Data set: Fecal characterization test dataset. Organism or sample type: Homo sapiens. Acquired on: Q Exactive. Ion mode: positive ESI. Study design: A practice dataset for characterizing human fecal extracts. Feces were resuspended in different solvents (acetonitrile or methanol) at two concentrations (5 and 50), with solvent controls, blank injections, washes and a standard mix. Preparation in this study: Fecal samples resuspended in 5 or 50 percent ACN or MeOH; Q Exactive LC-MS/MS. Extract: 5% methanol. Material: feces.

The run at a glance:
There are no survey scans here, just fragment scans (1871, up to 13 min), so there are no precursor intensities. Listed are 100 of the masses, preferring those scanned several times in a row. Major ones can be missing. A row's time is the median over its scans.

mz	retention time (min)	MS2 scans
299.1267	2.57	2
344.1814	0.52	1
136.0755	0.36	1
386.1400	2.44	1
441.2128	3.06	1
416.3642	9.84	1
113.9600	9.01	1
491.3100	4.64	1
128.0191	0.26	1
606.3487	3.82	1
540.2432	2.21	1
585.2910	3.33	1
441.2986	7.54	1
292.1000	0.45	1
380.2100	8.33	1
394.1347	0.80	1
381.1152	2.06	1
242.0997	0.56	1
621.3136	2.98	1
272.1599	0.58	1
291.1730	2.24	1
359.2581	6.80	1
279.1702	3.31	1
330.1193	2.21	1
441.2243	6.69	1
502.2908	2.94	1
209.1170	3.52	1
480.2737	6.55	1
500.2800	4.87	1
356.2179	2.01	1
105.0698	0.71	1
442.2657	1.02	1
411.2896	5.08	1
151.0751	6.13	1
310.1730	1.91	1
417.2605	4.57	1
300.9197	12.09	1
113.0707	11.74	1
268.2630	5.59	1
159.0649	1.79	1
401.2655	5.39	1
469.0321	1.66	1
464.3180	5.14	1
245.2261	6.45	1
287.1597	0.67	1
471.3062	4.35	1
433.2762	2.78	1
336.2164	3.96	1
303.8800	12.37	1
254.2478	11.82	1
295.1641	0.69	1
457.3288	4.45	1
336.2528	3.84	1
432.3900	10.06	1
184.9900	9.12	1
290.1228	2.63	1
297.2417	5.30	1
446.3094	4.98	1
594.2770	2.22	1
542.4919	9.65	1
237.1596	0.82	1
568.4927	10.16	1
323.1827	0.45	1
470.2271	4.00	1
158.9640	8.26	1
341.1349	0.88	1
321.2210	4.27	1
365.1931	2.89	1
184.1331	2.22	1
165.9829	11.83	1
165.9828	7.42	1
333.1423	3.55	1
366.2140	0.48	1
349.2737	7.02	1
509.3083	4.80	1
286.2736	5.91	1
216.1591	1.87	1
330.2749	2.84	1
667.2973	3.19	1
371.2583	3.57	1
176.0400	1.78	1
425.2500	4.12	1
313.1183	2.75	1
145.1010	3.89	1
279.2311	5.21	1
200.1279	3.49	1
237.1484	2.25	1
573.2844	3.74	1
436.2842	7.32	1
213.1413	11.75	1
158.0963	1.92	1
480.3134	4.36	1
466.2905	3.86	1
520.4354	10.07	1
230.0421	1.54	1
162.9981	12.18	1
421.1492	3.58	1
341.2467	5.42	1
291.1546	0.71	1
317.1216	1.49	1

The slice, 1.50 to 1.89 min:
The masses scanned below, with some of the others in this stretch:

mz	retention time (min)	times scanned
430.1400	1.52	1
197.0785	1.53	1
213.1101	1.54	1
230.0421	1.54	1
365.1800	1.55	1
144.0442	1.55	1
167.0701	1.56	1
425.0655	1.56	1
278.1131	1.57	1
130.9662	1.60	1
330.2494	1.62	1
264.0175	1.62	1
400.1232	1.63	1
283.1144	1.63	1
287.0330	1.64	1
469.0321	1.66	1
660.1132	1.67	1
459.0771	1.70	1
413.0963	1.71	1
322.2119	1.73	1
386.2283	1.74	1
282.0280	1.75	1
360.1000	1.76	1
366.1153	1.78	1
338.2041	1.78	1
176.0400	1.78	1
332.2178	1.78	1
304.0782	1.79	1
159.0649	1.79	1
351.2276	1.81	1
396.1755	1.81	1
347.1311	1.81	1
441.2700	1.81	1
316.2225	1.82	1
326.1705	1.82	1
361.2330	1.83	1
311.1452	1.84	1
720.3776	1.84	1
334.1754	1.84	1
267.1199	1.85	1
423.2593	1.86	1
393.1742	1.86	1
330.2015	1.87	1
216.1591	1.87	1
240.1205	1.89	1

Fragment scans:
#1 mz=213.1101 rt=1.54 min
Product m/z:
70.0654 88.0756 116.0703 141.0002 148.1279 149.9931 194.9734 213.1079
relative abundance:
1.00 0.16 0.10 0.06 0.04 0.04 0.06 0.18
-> Small ions: 88.0756 C4H10NO+, 70.0654 C4H8N+. Commonly read as 70.0654 (proline immonium), though other structures fit. No confident formula. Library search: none.

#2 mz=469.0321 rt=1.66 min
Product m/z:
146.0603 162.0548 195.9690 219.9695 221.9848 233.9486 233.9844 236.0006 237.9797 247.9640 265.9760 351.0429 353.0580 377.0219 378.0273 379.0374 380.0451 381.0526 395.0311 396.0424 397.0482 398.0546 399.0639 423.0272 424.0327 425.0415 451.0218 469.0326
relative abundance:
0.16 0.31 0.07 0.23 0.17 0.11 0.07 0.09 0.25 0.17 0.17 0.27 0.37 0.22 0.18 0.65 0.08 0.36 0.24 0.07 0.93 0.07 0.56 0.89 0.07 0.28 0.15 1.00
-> Precursor loses H2O to 451.0218, CO2 to 425.0415, CH2O2 to 423.0272, C2H2O3 to 395.0311. No confident formula. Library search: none.

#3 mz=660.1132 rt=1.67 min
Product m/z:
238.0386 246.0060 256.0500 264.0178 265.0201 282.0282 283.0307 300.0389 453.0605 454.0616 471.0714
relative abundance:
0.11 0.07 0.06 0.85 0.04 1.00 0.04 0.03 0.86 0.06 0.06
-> Ranked ion formulas (unconfirmed): C20H32NNaO20P+, score 0.28. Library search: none.

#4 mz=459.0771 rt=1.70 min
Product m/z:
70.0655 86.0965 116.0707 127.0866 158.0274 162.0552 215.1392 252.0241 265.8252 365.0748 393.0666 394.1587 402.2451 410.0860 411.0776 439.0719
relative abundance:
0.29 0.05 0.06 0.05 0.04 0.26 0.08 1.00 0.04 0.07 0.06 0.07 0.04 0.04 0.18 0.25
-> Precursor loses HF to 439.0719. Small ions: 127.0866 C6H11N2O+, 116.0707 C5H10NO2+, 86.0965 C5H12N+, 70.0655 C4H8N+. Commonly read as 70.0655 (proline immonium), though other structures fit. No confident formula. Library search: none.

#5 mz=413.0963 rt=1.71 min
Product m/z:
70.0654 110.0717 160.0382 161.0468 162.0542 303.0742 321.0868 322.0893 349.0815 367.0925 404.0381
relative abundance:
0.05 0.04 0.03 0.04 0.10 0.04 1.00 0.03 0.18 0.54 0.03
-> Precursor loses CH2O2 to 367.0925, CH2O2 + H2O to 349.0815. Small ions: 70.0654 C4H8N+. No confident formula. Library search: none.

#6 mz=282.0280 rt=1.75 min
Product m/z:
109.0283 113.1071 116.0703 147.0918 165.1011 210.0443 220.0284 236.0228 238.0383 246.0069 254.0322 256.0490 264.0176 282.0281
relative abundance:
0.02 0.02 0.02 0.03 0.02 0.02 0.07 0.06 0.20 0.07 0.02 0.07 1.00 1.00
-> Likely metal adduct ion. Confidence 0.64.

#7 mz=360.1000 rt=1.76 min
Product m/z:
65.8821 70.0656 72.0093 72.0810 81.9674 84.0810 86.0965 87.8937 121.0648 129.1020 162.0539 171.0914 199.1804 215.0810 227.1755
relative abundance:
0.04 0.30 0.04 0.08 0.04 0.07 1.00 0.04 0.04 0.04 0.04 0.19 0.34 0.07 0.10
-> Small ions: 171.0914 C11H11N2+, 86.0965 C5H12N+, 84.0810 C5H10N+, 72.0810 C4H10N+, 70.0656 C4H8N+. Commonly read as 86.0965 (leucine or isoleucine immonium), 70.0656 (proline immonium), though other structures fit. No confident formula. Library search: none.

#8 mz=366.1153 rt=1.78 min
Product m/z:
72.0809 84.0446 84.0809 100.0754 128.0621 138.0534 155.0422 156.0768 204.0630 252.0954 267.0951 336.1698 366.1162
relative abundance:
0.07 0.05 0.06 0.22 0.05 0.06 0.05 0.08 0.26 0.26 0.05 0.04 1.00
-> Precursor loses C6H10O5 to 204.0630. Small ions: 156.0768 C6H10N3O2+, 100.0754 C5H10NO+, 84.0809 C5H10N+, 84.0446 C4H6NO+, 72.0809 C4H10N+. Commonly read as 84.0809 (lysine or pipecolate immonium), 84.0446 (glutamate or glutamine fragment), though other structures fit. Ranked ion formulas (unconfirmed): C13H16N7O6+, score 0.39. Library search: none.

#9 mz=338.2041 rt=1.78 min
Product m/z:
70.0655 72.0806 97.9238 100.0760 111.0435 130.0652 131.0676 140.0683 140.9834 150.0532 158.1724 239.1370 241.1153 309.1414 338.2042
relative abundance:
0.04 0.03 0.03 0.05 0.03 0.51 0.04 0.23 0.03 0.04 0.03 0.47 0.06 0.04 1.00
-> C15H29N3NaO4+; most likely C15H29N3O4 as [M+Na]+. No structure assigned. Confidence 0.90.
Peak formulas, by exact mass:
  70.0655: C4H8N+
  72.0806: C4H10N+
  100.0760: C5H10NO+
  111.0435: C6H7O2+
  130.0652: C9H8N+
  140.0683: C5H11NNaO2+
  150.0532: C6H9NNaO2+
  239.1370: C10H20N2NaO3+ (C5H9NO lost)
  241.1153: C9H18N2NaO4+ (C6H11N lost)
  338.2042: C15H29N3NaO4+ precursor
Possible structures for C15H29N3O4 [M+Na]+ (probability):
  CC(C)C(N)C(=O)NC(C(=O)NC(C(=O)O)C(C)C)C(C)C (0.41)
  other (0.59)

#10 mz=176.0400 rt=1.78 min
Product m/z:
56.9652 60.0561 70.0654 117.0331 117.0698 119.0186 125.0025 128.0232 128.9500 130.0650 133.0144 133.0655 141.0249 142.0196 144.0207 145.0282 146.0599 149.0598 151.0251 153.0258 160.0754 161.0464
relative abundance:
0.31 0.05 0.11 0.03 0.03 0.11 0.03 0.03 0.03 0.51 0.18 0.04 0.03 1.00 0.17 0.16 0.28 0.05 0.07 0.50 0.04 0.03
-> Small ions: 130.0650 C9H8N+. Commonly read as 130.0650 (indole methylene), though other structures fit. No confident formula. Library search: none.

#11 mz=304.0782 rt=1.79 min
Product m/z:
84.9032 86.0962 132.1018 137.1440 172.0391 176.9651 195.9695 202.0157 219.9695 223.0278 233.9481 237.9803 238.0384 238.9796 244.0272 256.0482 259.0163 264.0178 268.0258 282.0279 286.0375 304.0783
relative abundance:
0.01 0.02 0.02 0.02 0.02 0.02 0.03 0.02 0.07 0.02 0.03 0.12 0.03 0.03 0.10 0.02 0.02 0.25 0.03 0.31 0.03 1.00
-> Small ions: 132.1018 C6H14NO2+, 86.0962 C5H12N+. No confident formula. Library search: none.

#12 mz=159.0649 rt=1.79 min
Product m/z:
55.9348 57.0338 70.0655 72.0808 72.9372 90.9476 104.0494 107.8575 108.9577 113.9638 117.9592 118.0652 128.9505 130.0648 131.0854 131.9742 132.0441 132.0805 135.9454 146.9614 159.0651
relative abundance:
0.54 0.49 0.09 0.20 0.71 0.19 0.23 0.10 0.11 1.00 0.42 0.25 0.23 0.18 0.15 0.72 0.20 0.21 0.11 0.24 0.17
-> Tentative composition C7H11O4+. The call may need more than this one scan.

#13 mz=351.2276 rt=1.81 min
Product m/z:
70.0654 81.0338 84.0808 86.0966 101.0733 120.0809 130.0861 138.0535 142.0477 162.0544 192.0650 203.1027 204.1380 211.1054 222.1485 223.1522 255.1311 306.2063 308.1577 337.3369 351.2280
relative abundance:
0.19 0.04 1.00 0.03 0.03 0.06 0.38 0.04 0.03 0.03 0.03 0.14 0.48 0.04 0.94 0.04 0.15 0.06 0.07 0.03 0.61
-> Ranked ion formulas (unconfirmed): C19H31N2O4+, score 0.60. Top candidate: [M+H]+ of C19H30N2O4. If C19H31N2O4+: peaks explained: 306.2063 C18H28NO3+, 222.1485 C13H20NO2+, 204.1380 C13H18NO+, 203.1027 C8H15N2O4+, 130.0861 C6H12NO2+, 120.0809 C8H10N+, 84.0808 C5H10N+, 70.0654 C4H8N+. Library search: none.

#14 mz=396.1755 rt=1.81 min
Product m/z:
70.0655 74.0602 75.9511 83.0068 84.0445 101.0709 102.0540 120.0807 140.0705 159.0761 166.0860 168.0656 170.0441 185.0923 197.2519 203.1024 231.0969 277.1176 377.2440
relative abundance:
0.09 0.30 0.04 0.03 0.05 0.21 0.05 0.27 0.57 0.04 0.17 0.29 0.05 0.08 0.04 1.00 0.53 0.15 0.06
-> Tentatively Thr-Glu-Phe, CC(O)C(N)C(=O)NC(CCC(=O)O)C(=O)NC(Cc1ccccc1)C(=O)O or a related isomer (C18H25N3O7, [M+H]+). Confidence 0.67.
Peak formulas, by exact mass:
  70.0655: C4H8N+
  74.0602: C3H8NO+
  84.0445: C4H6NO+
  101.0709: C4H9N2O+
  102.0540: C4H8NO2+
  120.0807: C8H10N+
  140.0705: C7H10NO2+
  166.0860: C9H12NO2+
  168.0656: C8H10NO3+
  170.0441: C7H8NO4+
  185.0923: C8H13N2O3+
  203.1024: C8H15N2O4+
  231.0969: C9H15N2O5+
  277.1176: C14H17N2O4+

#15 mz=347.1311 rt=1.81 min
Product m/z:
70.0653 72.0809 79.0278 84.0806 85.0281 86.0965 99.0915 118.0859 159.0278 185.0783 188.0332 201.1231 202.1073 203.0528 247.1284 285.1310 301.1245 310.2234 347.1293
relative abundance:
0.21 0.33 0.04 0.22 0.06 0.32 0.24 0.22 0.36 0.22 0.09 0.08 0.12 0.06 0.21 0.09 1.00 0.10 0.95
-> Precursor loses C6H10O5 to 185.0783. Small ions: 118.0859 C5H12NO2+, 99.0915 C5H11N2+, 86.0965 C5H12N+, 85.0281 C4H5O2+, 84.0806 C5H10N+, 72.0809 C4H10N+, 70.0653 C4H8N+. Commonly read as 86.0965 (leucine or isoleucine immonium), 84.0806 (lysine or pipecolate immonium), 70.0653 (proline immonium), though other structures fit. No confident formula. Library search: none.

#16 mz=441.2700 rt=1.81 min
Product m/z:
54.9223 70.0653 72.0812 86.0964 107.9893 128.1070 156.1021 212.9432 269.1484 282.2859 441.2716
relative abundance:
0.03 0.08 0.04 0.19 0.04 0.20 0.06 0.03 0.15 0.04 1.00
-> Tentative composition C21H37N4O6+. This ion alone may not settle the call. Confidence 0.89.
Peak formulas, by exact mass:
  70.0653: C4H8N+
  72.0812: C4H10N+
  86.0964: C5H12N+
  128.1070: C7H14NO+
  156.1021: C8H14NO2+
  269.1484: C13H21N2O4+
  441.2716: C21H37N4O6+ precursor

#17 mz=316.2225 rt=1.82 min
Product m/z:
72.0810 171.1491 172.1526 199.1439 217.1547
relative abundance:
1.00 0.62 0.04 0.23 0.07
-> Appears at about the same time as scan 9, and the two masses fit one molecule, C15H29N3O4, as [M+Na]+ there and [M+H]+ here. [M+H]+ of C15H29N3O4; probably CC(C)C(N)C(=O)NC(C(=O)NC(C(=O)O)C(C)C)C(C)C or a near isomer. Confidence 0.71.
Peak formulas, by exact mass:
  72.0810: C4H10N+
  171.1491: C9H19N2O+
  199.1439: C10H19N2O2+
  217.1547: C10H21N2O3+ (C5H9NO lost)

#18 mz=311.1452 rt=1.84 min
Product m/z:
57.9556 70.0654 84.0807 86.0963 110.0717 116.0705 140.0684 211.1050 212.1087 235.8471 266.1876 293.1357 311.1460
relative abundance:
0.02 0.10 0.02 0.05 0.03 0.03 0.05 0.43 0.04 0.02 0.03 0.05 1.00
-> Precursor loses H2O to 293.1357. Small ions: 116.0705 C5H10NO2+, 86.0963 C5H12N+, 84.0807 C5H10N+, 70.0654 C4H8N+. Commonly read as 70.0654 (proline immonium), though other structures fit. Ranked ion formulas (unconfirmed): C11H23N2O8+, score 0.10. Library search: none.

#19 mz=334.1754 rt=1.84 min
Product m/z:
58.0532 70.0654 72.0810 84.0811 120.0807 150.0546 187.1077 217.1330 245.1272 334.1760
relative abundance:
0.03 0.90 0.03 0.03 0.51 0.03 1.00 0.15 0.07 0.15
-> [M+H]+ of C17H23N3O4; probably Phe-Pro-Ala, CC(NC(=O)C1CCCN1C(=O)C(N)Cc1ccccc1)C(=O)O or a near isomer. Confidence 0.76.
Peak formulas, by exact mass:
  70.0654: C4H8N+
  120.0807: C8H10N+
  187.1077: C8H15N2O3+
  217.1330: C13H17N2O+
  334.1760: C17H24N3O4+ precursor

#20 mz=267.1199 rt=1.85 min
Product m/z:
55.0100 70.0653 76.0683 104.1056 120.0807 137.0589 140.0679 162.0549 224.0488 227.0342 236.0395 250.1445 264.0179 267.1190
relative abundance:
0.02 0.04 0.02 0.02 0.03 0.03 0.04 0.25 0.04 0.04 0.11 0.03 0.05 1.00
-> Small ions: 120.0807 C8H10N+, 70.0653 C4H8N+. Commonly read as 70.0653 (proline immonium), though other structures fit. No confident formula. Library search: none.

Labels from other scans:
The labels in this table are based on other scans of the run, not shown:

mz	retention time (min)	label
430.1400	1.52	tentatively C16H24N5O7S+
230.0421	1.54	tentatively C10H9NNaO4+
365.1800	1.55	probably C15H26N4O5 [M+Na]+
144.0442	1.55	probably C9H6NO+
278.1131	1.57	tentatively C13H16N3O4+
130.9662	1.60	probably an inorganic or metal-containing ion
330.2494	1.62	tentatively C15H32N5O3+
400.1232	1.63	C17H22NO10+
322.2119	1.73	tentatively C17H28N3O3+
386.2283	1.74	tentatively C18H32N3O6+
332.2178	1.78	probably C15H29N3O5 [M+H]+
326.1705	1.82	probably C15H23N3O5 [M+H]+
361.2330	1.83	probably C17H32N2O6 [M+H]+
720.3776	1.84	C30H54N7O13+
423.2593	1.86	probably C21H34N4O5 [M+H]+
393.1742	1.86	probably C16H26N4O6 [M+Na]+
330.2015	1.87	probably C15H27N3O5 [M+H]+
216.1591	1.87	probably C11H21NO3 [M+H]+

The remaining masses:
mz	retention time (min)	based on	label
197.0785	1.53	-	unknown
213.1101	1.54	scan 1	unknown
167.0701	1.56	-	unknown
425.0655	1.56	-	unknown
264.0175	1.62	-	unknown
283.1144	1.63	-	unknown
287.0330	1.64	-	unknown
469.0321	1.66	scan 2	unknown
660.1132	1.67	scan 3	unknown
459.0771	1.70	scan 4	unknown
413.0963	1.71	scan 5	unknown
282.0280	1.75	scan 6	probably a metal adduct ion
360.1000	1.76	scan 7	unknown
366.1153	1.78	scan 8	unknown
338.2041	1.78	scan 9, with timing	probably [M+Na]+ of the molecule that gives 316.2225 (likely CC(C)C(N)C(=O)NC(C(=O)NC(C(=O)O)C(C)C)C(C)C or an isomer)
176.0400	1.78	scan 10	unknown
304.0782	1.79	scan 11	unknown
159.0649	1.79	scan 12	tentatively C7H11O4+
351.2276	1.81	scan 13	unknown
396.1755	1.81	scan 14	tentatively Thr-Glu-Phe or an isomer, C18H25N3O7 [M+H]+
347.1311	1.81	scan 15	unknown
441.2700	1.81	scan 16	tentatively C21H37N4O6+
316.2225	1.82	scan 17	likely CC(C)C(N)C(=O)NC(C(=O)NC(C(=O)O)C(C)C)C(C)C or an isomer, C15H29N3O4 [M+H]+
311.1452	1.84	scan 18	unknown
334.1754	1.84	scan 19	likely Phe-Pro-Ala or an isomer, C17H23N3O4 [M+H]+
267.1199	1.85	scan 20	unknown
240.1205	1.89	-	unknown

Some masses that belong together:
- At 1.82 min, 2 masses probably come from one molecule, likely CC(C)C(N)C(=O)NC(C(=O)NC(C(=O)O)C(C)C)C(C)C or an isomer (C15H29N3O4): 316.2225 [M+H]+ and 338.2041 [M+Na]+.